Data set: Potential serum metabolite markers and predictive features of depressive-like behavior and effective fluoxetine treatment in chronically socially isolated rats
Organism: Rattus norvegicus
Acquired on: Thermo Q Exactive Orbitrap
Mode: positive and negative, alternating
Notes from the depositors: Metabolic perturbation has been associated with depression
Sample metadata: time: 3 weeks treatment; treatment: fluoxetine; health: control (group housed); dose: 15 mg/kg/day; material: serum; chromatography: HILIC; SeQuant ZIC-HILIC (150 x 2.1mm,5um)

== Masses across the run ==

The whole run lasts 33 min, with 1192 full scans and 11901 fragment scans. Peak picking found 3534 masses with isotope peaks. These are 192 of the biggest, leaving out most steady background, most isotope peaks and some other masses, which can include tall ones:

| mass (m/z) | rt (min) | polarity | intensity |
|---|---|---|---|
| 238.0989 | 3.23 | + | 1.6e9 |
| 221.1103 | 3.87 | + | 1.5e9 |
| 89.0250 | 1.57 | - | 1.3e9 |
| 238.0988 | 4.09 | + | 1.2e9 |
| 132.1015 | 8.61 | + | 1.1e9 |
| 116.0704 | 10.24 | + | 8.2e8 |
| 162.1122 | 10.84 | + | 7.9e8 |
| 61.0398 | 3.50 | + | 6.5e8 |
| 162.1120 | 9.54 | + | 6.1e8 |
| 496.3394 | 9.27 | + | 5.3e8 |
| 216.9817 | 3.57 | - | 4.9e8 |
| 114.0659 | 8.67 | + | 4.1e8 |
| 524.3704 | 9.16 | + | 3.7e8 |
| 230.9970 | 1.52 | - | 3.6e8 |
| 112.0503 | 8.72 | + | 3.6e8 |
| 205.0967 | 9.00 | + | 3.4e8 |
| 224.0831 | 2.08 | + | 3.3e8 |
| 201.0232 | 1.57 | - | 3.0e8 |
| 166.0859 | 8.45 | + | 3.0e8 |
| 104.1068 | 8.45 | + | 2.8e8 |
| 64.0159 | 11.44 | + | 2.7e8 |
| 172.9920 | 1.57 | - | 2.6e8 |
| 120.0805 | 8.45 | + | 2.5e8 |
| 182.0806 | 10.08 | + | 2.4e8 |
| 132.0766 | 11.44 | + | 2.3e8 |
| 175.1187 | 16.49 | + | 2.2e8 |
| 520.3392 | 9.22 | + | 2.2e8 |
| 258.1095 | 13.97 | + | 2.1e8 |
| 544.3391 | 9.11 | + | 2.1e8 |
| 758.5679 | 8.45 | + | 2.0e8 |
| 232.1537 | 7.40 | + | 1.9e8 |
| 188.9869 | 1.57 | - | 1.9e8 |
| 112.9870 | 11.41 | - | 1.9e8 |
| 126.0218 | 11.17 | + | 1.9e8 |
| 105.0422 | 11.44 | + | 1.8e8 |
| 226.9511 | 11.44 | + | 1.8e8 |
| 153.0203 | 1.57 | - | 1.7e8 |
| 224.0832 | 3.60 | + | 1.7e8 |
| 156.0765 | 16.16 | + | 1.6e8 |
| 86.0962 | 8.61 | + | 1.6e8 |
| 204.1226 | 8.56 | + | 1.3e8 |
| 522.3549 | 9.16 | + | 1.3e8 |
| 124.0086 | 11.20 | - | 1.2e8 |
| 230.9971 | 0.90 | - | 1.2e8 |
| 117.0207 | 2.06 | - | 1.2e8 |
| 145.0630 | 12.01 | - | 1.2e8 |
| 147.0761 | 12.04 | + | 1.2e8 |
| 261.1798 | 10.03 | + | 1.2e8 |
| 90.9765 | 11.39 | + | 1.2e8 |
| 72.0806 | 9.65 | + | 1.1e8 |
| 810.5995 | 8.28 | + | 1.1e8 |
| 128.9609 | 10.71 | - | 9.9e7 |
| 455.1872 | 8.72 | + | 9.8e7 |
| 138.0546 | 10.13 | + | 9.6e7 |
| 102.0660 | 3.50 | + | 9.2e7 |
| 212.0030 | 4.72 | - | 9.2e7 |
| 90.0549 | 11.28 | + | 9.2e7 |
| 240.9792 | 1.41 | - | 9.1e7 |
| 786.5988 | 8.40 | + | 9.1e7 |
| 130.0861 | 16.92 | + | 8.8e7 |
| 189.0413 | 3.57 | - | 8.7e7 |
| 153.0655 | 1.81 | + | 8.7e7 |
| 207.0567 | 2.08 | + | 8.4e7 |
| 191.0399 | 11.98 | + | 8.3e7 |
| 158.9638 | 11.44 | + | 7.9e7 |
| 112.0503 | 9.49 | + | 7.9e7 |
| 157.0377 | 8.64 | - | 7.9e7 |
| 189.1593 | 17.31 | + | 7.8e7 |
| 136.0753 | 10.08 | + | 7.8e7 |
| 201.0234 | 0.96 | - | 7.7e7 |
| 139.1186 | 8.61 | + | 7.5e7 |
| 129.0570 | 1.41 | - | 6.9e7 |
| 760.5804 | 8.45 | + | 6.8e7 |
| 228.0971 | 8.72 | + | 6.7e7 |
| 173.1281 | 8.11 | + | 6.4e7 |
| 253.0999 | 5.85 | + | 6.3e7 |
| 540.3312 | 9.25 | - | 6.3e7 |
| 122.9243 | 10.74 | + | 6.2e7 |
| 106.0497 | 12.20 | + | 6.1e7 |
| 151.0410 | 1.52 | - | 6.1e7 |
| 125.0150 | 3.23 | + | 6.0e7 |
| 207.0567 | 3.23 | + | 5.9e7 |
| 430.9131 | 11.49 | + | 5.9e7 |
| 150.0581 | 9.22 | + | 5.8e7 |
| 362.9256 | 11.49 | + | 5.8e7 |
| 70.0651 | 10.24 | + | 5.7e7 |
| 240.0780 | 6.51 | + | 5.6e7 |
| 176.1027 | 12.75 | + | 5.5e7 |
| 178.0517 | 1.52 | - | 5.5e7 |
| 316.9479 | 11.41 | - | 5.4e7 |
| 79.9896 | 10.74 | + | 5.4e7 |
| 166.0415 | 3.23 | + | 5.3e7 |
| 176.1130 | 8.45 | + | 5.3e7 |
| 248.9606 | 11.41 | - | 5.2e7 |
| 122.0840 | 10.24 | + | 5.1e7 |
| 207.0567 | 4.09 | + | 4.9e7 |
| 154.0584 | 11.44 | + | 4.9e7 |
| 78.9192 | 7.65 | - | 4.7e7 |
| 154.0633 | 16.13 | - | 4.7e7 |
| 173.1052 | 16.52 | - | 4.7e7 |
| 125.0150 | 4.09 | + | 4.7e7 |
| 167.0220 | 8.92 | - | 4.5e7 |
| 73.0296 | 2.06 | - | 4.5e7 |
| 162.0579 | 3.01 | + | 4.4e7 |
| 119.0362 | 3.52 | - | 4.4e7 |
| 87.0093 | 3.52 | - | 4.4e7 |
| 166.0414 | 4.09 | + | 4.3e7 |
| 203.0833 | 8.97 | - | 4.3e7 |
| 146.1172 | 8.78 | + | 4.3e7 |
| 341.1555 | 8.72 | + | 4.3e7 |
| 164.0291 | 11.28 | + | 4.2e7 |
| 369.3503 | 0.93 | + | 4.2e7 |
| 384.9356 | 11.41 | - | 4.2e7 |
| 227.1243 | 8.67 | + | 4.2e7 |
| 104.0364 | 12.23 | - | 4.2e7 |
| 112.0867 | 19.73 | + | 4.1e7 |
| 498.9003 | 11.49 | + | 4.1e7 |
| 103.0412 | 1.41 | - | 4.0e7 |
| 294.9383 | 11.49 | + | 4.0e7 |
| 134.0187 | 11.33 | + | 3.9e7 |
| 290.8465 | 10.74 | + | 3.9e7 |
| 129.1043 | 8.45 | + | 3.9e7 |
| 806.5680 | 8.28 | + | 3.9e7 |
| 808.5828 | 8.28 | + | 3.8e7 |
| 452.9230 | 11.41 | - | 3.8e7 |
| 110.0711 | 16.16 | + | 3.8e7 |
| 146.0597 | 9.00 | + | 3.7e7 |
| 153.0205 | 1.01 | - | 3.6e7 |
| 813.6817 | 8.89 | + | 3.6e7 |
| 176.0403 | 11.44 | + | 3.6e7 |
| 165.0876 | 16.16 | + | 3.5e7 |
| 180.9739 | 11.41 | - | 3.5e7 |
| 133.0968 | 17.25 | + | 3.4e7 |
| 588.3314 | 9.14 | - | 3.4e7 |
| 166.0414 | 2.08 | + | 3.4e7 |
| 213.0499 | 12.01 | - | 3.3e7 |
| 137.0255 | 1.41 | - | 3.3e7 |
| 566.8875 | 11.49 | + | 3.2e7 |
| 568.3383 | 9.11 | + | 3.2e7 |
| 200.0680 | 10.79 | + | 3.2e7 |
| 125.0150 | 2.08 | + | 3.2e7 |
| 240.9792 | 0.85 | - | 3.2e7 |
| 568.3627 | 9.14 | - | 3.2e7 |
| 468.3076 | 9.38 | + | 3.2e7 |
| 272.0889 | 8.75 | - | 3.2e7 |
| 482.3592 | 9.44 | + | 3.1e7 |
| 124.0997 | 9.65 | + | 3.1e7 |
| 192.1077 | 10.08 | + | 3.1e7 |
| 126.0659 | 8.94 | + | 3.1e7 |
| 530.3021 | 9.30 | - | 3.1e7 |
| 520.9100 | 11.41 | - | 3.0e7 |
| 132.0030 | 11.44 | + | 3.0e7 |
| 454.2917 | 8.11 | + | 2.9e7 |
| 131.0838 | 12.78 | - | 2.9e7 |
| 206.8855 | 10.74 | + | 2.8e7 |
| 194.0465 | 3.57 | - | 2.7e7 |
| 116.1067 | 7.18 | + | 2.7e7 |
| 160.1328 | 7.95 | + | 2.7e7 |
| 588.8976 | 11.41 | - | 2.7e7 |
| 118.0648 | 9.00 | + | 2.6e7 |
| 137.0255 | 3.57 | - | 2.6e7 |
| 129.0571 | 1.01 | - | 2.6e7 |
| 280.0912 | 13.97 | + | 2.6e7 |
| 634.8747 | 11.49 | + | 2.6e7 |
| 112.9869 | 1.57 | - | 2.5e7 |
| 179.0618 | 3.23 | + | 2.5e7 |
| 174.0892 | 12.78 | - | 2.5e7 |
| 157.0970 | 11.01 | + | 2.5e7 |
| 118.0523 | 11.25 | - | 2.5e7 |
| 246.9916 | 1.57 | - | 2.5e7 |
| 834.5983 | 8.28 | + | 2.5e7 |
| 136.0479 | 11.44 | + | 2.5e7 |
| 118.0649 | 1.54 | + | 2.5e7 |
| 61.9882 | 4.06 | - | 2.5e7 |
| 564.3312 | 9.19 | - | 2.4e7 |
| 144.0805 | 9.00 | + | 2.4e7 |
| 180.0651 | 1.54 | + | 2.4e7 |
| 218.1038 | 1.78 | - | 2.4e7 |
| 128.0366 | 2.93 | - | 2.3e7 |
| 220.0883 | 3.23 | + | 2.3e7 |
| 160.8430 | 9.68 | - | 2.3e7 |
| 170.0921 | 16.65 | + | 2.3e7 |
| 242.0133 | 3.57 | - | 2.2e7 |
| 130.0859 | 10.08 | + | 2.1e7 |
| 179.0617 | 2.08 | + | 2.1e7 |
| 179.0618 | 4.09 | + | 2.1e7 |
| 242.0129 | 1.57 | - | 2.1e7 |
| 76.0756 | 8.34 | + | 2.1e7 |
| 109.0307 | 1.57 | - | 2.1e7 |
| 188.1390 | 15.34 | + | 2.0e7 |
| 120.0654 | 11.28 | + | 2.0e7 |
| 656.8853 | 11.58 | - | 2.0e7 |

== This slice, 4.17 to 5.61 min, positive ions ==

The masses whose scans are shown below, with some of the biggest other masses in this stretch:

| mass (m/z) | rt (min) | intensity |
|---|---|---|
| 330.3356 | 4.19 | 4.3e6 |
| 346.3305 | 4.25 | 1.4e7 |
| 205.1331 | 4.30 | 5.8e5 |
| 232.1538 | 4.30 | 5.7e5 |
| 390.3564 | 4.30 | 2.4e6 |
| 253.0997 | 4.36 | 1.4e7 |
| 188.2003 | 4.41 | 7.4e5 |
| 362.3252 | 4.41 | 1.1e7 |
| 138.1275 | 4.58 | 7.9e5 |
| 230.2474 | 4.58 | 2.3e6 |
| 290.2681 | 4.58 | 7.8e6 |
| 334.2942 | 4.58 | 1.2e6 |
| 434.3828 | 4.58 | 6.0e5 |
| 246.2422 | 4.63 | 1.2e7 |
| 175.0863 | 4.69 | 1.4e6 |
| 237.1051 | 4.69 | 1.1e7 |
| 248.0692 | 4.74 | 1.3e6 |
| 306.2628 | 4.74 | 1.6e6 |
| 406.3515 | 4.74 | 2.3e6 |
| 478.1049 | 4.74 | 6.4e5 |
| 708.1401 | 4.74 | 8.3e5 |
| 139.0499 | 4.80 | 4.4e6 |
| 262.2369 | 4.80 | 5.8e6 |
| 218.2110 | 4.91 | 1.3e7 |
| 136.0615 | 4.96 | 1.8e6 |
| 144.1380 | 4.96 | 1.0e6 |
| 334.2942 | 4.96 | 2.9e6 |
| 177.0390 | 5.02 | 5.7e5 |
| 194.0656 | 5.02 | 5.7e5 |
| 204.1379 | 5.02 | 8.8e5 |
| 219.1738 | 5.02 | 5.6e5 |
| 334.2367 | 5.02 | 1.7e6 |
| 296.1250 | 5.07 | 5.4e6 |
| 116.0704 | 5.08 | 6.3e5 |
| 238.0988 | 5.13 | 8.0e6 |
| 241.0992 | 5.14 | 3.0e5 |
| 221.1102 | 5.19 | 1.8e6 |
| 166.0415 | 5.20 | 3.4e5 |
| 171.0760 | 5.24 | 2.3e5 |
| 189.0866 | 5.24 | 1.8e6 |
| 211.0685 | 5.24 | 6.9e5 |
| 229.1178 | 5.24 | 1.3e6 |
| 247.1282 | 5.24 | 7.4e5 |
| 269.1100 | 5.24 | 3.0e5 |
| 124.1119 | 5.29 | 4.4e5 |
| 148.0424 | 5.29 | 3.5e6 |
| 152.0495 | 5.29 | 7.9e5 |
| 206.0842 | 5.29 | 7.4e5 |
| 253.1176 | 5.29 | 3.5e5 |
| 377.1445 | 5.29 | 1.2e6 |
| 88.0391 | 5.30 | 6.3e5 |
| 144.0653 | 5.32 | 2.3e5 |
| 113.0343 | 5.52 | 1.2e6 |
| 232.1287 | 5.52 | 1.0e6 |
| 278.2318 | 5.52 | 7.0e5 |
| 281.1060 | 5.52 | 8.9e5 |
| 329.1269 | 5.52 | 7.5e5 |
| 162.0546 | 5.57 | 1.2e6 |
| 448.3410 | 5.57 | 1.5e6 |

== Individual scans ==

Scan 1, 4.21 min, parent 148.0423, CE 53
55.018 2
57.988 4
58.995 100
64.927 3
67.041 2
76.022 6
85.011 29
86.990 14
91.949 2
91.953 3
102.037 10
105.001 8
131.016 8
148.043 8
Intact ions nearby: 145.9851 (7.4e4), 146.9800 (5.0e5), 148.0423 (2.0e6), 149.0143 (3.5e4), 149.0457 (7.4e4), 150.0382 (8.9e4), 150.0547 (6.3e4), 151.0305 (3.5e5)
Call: The ion is C5H10NO2S+. Estimated probability 1.00.
Peak assignments: 148.043 precursor; 131.016 C5H7O2S+ (NH3 lost); 105.001 C3H5O2S+ (C2H5N lost); 102.037 C4H8NS+ (CH2O2 lost); 86.990 C3H3OS+ (C2H7NO lost); 85.011 C4H5S+ (CH5NO2 lost); 76.022 C2H6NS+ (C3H4O2 lost); 58.995 C2H3S+ (C3H7NO2 lost)

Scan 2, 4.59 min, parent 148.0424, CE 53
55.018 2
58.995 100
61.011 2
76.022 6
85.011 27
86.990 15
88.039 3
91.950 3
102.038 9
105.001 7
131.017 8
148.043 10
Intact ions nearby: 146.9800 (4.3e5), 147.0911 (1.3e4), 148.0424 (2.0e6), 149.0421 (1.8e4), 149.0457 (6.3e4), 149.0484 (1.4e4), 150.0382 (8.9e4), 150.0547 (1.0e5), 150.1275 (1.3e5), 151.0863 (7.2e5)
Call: The ion is C5H10NO2S+. Estimated probability 1.00.
Peak assignments: 148.043 precursor; 131.017 C5H7O2S+ (NH3 lost); 105.001 C3H5O2S+ (C2H5N lost); 102.038 C4H8NS+ (CH2O2 lost); 86.990 C3H3OS+ (C2H7NO lost); 85.011 C4H5S+ (CH5NO2 lost); 76.022 C2H6NS+ (C3H4O2 lost); 58.995 C2H3S+ (C3H7NO2 lost)

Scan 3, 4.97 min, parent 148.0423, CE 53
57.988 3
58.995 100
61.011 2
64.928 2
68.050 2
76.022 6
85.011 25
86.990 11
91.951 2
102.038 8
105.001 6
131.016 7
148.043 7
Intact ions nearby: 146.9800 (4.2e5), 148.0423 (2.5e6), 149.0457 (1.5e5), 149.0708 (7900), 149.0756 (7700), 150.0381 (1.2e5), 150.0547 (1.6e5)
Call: The ion is C5H10NO2S+. Estimated probability 1.00.
Peak assignments: 148.043 precursor; 131.016 C5H7O2S+ (NH3 lost); 105.001 C3H5O2S+ (C2H5N lost); 102.038 C4H8NS+ (CH2O2 lost); 86.990 C3H3OS+ (C2H7NO lost); 85.011 C4H5S+ (CH5NO2 lost); 76.022 C2H6NS+ (C3H4O2 lost); 58.995 C2H3S+ (C3H7NO2 lost)

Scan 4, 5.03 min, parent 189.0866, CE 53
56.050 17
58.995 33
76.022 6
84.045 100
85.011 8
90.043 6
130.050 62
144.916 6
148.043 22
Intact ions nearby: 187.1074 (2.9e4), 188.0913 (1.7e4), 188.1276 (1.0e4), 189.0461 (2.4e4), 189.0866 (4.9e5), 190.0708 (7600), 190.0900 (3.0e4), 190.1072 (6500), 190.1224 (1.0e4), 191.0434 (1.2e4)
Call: [M+H]+ of C7H12N2O4; a weak lead is Aceglutamide, CC(=O)NC(CCC(N)=O)C(=O)O or something close to it. Estimated probability 0.61.
Peak assignments: 130.050 C5H8NO3+ (C2H5NO lost); 84.045 C4H6NO+; 56.050 C3H6N+
Possible structures for C7H12N2O4 [M+H]+ (probability): 48% Aceglutamide, CC(=O)NC(CCC(N)=O)C(=O)O; 52% none of these

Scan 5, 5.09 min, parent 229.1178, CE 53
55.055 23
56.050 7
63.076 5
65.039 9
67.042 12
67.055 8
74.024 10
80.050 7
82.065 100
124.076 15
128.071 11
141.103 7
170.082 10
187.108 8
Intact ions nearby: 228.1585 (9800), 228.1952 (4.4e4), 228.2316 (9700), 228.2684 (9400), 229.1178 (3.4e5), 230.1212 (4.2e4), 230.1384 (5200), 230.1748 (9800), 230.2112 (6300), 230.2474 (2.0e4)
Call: The ion is C10H17N2O4+. Estimated probability 1.00. Likely class: Carboxylic acids and derivatives.
Peak assignments: 187.108 C8H15N2O3+ (C2H2O lost); 170.082 C8H12NO3+ (C2H5NO lost); 141.103 C7H13N2O+ (C3H4O3 lost); 128.071 C6H10NO2+; 124.076 C7H10NO+; 82.065 C5H8N+; 80.050 C5H6N+; 74.024 C2H4NO2+; 67.055 C5H7+; 65.039 C5H5+; 56.050 C3H6N+; 55.055 C4H7+

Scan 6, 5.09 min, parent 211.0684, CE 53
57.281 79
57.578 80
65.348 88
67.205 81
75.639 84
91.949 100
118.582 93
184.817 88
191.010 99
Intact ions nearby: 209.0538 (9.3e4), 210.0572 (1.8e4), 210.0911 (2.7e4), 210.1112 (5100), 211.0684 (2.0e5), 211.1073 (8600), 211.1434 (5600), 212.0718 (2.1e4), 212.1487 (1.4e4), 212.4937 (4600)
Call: Comes out with scan 4, and the two masses fit one molecule, C7H12N2O4, as [M+H]+ there and [M+Na]+ here. The ion is then C7H12N2NaO4+.

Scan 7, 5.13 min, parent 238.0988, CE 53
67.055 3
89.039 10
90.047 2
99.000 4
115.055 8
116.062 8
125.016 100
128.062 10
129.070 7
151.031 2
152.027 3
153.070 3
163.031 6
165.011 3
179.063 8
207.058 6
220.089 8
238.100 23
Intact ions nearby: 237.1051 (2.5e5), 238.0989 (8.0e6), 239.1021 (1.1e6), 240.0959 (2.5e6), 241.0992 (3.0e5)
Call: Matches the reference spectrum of Ketamine. Formula C13H16ClNO, ion [M+H]+, structure CNC1(c2ccccc2Cl)CCCCC1=O. Isomers are not excluded.
Peak assignments: 238.100 precursor; 165.011 C9H6ClO+ (C4H11N lost); 163.031 C10H8Cl+ (C3H9NO lost); 152.027 C8H7ClN+ (C5H10O lost); 151.031 C9H8Cl+ (C4H9NO lost); 129.070 C10H9+; 128.062 C10H8+•; 125.016 C7H6Cl+ chlorobenzyl; 115.055 C9H7+; 99.000 C5H4Cl+; 89.039 C7H5+; 67.055 C5H7+

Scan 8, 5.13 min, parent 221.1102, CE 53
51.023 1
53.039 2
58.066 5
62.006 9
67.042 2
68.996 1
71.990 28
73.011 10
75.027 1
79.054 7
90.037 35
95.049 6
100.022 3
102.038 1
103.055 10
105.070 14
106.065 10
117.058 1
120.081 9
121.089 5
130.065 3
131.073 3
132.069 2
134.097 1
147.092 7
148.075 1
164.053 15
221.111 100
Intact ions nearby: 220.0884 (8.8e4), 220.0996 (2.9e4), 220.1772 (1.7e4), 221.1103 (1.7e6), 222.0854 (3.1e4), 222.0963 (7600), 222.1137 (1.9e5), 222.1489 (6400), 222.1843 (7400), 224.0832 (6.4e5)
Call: [M+H]+, C12H16N2S, Cc1cccc(C)c1NC1=NCCCS1, Xylazine [level 2] Regioisomers cannot be ruled out by MS2.
Peak assignments: 221.111 precursor; 164.053 C9H10NS+ (C3H7N lost); 147.092 C9H11N2+ (C3H6S lost); 130.065 C9H8N+ (C3H9NS lost); 121.089 C8H11N+•; 120.081 C8H10N+ from *Nc1c(C)cccc1C; 106.065 C7H8N+; 105.070 C8H9+ from *c1c(C)cccc1C; 103.055 C8H7+; 100.022 C4H6NS+ from *C1=NCCCS1; 90.037 C3H8NS+; 75.027 C3H7S+; 73.011 C3H5S+; 71.990 C2H2NS+; 62.006 CH4NS+; 58.066 C3H8N+

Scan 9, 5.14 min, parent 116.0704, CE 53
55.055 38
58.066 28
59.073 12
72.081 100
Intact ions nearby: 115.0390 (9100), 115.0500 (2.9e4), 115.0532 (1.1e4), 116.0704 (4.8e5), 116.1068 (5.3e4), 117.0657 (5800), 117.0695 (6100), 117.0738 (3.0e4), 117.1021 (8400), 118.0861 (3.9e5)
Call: The ion is C5H10NO2+. Estimated probability 1.00.
Peak assignments: 72.081 C4H10N+ (CO2 lost); 58.066 C3H8N+ (C2H2O2 lost); 55.055 C4H7+ (CH3NO2 lost)

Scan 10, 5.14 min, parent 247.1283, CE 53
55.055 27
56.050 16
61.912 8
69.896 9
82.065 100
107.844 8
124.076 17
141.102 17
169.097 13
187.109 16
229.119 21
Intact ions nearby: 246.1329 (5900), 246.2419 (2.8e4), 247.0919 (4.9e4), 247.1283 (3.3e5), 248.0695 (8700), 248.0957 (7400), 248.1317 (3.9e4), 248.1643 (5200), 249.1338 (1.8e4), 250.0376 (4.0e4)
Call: Ion C10H19N2O5+, likely [M+H]+ of C10H18N2O5; structure open. Estimated probability 0.95.
Peak assignments: 229.119 C10H17N2O4+ (H2O lost); 187.109 C8H15N2O3+ (C2H4O2 lost); 141.102 C7H13N2O+; 124.076 C7H10NO+; 82.065 C5H8N+; 56.050 C3H6N+; 55.055 C4H7+

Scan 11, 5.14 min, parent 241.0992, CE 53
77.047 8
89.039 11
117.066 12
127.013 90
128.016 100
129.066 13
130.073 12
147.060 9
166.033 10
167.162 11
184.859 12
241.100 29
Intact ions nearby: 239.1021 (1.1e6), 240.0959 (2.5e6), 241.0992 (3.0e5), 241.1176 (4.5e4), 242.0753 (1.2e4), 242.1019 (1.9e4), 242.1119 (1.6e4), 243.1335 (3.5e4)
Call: Not annotated.

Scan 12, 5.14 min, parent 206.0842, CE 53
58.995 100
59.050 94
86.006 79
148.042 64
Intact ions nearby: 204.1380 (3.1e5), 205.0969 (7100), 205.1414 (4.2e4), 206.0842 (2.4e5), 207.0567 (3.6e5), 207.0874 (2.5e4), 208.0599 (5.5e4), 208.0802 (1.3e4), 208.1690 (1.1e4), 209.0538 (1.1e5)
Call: Ion formula probably C8H16NO3S+. Estimated probability 0.87.
Peak assignments: 148.042 C5H10NO2S+ (C3H6O lost); 86.006 C3H4NS+; 59.050 C3H7O+; 58.995 C2H3S+

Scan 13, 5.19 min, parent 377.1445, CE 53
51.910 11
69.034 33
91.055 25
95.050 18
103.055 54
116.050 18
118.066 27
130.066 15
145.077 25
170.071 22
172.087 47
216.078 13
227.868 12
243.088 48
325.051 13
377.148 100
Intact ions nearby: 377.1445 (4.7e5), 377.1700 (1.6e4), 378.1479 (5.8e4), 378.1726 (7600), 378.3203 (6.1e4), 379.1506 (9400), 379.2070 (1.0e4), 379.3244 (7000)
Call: [M+H]+ of C17H20N4O6. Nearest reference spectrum Riboflavin, Cc1cc2nc3c(=O)[nH]c(=O)nc-3n(CC(O)C(O)C(O)CO)c2cc1C; the fit is partial, so an isomer is as likely.
Peak assignments: 377.148 precursor; 243.088 C12H11N4O2+; 216.078 C11H10N3O2+; 172.087 C10H10N3+; 170.071 C10H8N3+; 145.077 C9H9N2+; 130.066 C9H8N+; 118.066 C8H8N+; 116.050 C8H6N+; 103.055 C8H7+; 95.050 C6H7O+; 91.055 C7H7+; 69.034 C4H5O+

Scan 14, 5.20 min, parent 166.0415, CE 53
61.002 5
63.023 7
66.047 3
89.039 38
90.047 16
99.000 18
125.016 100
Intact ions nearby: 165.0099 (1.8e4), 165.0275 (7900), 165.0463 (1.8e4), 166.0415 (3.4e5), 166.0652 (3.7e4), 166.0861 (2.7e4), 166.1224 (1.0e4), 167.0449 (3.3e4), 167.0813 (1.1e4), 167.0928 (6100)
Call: The ion is C9H9ClN+. Estimated probability 0.99.
Peak assignments: 125.016 C7H6Cl+ (C2H3N lost); 99.000 C5H4Cl+ (C4H5N lost); 90.047 C7H6+•; 89.039 C7H5+ (C2H4ClN lost); 63.023 C5H3+

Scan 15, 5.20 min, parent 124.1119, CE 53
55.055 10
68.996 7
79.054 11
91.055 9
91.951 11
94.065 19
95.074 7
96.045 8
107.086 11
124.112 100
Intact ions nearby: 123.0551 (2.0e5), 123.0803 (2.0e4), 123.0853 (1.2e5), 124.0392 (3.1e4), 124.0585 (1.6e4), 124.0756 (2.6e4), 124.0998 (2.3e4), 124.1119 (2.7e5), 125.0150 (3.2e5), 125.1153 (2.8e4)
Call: The ion is C8H14N+. Estimated probability 0.92.
Peak assignments: 124.112 precursor; 107.086 C8H11+ (NH3 lost); 94.065 C6H8N+ (C2H6 lost); 79.054 C6H7+ (C2H7N lost); 55.055 C4H7+ (C4H7N lost)
Possible structures for C8H13N [M+H]+ (probability): 7% 6-methyltricyclo[3.2.0.02,7]heptan-6-amine, CC1(N)C2CCC3C2C31; 6% 8-azatricyclo[4.3.0.02,5]nonane, C1CC2C1C1CNCC21; 3% C=C1CCC=C(C)C1N (in silico); 84% none of these

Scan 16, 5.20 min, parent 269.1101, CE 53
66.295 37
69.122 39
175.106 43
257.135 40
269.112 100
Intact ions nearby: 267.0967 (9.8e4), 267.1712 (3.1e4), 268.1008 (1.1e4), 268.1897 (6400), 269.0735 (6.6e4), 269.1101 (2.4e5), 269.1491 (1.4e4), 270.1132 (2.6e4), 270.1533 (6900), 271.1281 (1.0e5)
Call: Appears at about the same time as scan 10, and the two masses fit one molecule, C10H18N2O5, as [M+H]+ there and [M+Na]+ here. The ion is then C10H18N2NaO5+.

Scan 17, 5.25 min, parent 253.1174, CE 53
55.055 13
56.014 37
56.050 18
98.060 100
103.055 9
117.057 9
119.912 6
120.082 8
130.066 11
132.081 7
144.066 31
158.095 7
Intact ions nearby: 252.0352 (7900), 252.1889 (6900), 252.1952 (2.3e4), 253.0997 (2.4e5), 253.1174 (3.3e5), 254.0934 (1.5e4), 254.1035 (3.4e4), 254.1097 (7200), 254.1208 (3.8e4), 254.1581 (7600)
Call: Ion formula probably C12H17N2O4+. Estimated probability 0.65.
Peak assignments: 144.066 C6H10NO3+; 132.081 C9H10N+; 130.066 C9H8N+; 120.082 C8H10N+; 103.055 C8H7+; 98.060 C5H8NO+; 56.050 C3H6N+; 56.014 C2H2NO+; 55.055 C4H7+

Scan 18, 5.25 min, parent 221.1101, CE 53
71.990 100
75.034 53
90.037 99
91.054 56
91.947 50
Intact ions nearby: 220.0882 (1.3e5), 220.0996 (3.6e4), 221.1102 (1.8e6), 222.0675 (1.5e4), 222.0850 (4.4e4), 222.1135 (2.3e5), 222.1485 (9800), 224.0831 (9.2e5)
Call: [M+H]+ of C12H16N2S: Xylazine, Cc1cccc(C)c1NC1=NCCCS1. Estimated probability 0.90. Likely class: Benzene and substituted derivatives.
Peak assignments: 91.054 C7H7+; 90.037 C3H8NS+; 71.990 C2H2NS+
Possible structures for C12H16N2S [M+H]+ (probability): 90% Xylazine, Cc1cccc(C)c1NC1=NCCCS1; 10% none of these

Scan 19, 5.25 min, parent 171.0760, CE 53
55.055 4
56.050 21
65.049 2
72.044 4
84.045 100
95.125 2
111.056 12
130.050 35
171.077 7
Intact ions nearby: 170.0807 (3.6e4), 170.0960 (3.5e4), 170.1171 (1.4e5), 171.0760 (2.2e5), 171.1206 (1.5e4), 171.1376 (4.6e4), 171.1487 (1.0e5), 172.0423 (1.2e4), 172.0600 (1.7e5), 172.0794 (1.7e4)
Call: This mass peaks at the same time as that of scan 4, and together they fit one molecule, C7H12N2O4, as [M+H]+ there and [M+H-H2O]+ here. So this ion is probably C7H11N2O3+.
Peak assignments: 171.077 precursor; 130.050 C5H8NO3+ (C2H3N lost); 111.056 C5H7N2O+ (C2H4O2 lost); 84.045 C4H6NO+ (C3H5NO2 lost); 56.050 C3H6N+; 55.055 C4H7+

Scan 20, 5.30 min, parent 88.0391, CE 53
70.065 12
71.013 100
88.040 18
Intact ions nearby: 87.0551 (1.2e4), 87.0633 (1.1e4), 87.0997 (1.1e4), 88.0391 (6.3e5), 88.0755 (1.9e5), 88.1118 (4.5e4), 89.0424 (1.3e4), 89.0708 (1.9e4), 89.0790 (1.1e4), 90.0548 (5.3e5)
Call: The ion is C3H6NO2+. Estimated probability 1.00.
Peak assignments: 88.040 precursor; 71.013 C3H3O2+ (NH3 lost)

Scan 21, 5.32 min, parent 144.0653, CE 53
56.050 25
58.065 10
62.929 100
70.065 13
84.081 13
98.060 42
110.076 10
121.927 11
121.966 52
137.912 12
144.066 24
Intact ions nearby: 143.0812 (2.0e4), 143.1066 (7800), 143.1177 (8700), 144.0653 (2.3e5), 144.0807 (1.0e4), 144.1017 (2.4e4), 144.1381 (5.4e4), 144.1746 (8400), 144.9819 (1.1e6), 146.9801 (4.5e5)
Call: Ion formula probably C6H10NO3+. Some main peaks are unassigned, so the spectrum may be mixed.

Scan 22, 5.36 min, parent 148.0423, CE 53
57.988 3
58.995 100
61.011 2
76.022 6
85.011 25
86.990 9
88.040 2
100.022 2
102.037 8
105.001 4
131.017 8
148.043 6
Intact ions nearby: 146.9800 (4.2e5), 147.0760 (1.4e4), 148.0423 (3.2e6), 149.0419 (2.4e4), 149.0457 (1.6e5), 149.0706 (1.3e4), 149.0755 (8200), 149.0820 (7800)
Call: The ion is C5H10NO2S+. Estimated probability 1.00.
Peak assignments: 148.043 precursor; 131.017 C5H7O2S+ (NH3 lost); 105.001 C3H5O2S+ (C2H5N lost); 102.037 C4H8NS+ (CH2O2 lost); 86.990 C3H3OS+ (C2H7NO lost); 85.011 C4H5S+ (CH5NO2 lost); 76.022 C2H6NS+ (C3H4O2 lost); 58.995 C2H3S+ (C3H7NO2 lost)

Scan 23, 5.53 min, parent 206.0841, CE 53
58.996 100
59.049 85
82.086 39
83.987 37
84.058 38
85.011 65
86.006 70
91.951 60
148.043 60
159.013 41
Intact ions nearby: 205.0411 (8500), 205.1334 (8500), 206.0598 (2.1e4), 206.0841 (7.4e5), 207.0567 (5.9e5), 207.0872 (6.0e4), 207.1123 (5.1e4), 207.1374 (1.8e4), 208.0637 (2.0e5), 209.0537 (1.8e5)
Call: Ion formula probably C8H16NO3S+. Estimated probability 0.87.
Peak assignments: 148.043 C5H10NO2S+ (C3H6O lost); 86.006 C3H4NS+; 85.011 C4H5S+; 59.049 C3H7O+; 58.996 C2H3S+

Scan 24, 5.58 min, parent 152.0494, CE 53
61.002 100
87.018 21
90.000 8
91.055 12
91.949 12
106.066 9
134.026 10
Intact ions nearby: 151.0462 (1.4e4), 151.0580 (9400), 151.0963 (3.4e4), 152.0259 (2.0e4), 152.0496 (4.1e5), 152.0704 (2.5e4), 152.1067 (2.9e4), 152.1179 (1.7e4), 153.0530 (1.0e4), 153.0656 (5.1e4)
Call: No annotation.

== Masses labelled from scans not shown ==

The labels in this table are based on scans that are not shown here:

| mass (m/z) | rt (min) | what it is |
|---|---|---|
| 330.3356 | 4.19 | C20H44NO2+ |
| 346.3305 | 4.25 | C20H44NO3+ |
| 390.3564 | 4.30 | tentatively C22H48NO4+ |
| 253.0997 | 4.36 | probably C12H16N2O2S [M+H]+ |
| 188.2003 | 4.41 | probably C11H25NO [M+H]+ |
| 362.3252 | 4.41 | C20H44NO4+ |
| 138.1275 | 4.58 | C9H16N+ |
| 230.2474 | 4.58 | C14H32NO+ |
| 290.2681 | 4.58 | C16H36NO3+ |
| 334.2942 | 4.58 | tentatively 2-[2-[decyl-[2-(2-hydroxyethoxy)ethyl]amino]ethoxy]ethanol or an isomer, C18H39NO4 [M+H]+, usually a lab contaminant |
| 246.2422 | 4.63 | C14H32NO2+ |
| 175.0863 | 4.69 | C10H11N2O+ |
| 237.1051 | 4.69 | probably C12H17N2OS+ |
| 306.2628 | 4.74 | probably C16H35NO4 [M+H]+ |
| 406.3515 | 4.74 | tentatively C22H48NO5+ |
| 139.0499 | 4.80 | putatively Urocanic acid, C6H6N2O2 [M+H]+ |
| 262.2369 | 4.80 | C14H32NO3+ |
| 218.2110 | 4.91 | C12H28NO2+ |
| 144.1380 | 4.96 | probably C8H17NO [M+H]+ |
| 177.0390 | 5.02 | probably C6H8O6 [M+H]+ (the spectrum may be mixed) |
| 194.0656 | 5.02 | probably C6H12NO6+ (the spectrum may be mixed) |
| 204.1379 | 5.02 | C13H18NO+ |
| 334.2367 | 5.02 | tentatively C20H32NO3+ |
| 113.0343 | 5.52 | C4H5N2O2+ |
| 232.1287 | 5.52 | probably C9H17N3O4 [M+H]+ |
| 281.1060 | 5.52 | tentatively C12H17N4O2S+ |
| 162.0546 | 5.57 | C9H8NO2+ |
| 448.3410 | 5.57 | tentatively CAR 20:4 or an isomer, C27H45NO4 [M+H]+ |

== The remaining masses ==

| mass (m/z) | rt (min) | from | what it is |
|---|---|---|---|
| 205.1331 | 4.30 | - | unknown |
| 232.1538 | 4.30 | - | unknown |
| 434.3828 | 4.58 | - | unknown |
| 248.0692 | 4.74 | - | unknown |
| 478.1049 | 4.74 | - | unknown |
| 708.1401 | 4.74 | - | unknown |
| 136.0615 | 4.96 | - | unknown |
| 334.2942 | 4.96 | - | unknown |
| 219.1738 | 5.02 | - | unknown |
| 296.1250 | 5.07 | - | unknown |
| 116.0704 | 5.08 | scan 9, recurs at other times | C5H10NO2+ (perhaps background, or a peak's tail) |
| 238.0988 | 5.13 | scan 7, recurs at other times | putatively Ketamine, C13H16ClNO [M+H]+ (perhaps background, or a peak's tail) |
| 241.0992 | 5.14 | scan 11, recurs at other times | unknown (perhaps background, or a peak's tail) |
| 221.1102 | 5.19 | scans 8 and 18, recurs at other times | putatively Xylazine, C12H16N2S [M+H]+ (perhaps background, or a peak's tail) |
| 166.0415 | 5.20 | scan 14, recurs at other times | C9H9ClN+ (perhaps background, or a peak's tail) |
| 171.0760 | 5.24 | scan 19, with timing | probably [M+H-H2O]+ of the molecule that gives 189.0866 (tentatively Aceglutamide or an isomer) |
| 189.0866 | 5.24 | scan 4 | tentatively Aceglutamide or an isomer, C7H12N2O4 [M+H]+ |
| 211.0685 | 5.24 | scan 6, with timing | probably [M+Na]+ of the molecule that gives 189.0866 (tentatively Aceglutamide or an isomer) |
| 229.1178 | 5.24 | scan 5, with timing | probably [M+H-H2O]+ of the molecule that gives 247.1282 (C10H18N2O5) |
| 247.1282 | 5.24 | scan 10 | probably C10H18N2O5 [M+H]+ |
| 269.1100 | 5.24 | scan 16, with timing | probably [M+Na]+ of the molecule that gives 247.1282 (C10H18N2O5) |
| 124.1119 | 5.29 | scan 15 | C8H14N+ |
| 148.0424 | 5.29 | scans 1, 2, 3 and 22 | C5H10NO2S+ |
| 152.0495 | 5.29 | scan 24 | unknown |
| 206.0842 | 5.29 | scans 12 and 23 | tentatively C8H16NO3S+ |
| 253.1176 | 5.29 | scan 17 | tentatively C12H17N2O4+ |
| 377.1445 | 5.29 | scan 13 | tentatively Riboflavin or an isomer, C17H20N4O6 [M+H]+ |
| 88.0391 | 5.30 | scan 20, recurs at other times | C3H6NO2+ (perhaps background, or a peak's tail) |
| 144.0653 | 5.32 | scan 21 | tentatively C6H10NO3+ (the spectrum may be mixed) |
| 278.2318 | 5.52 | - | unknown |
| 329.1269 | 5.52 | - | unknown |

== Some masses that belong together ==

- At 5.24 min, 3 masses probably come from one molecule, tentatively Aceglutamide or an isomer (C7H12N2O4): 189.0866 [M+H]+, 211.0685 [M+Na]+ and 171.0760 [M+H-H2O]+.
- At 5.24 min, 3 masses probably come from one molecule, C10H18N2O5: 247.1282 [M+H]+, 269.1100 [M+Na]+ and 229.1178 [M+H-H2O]+.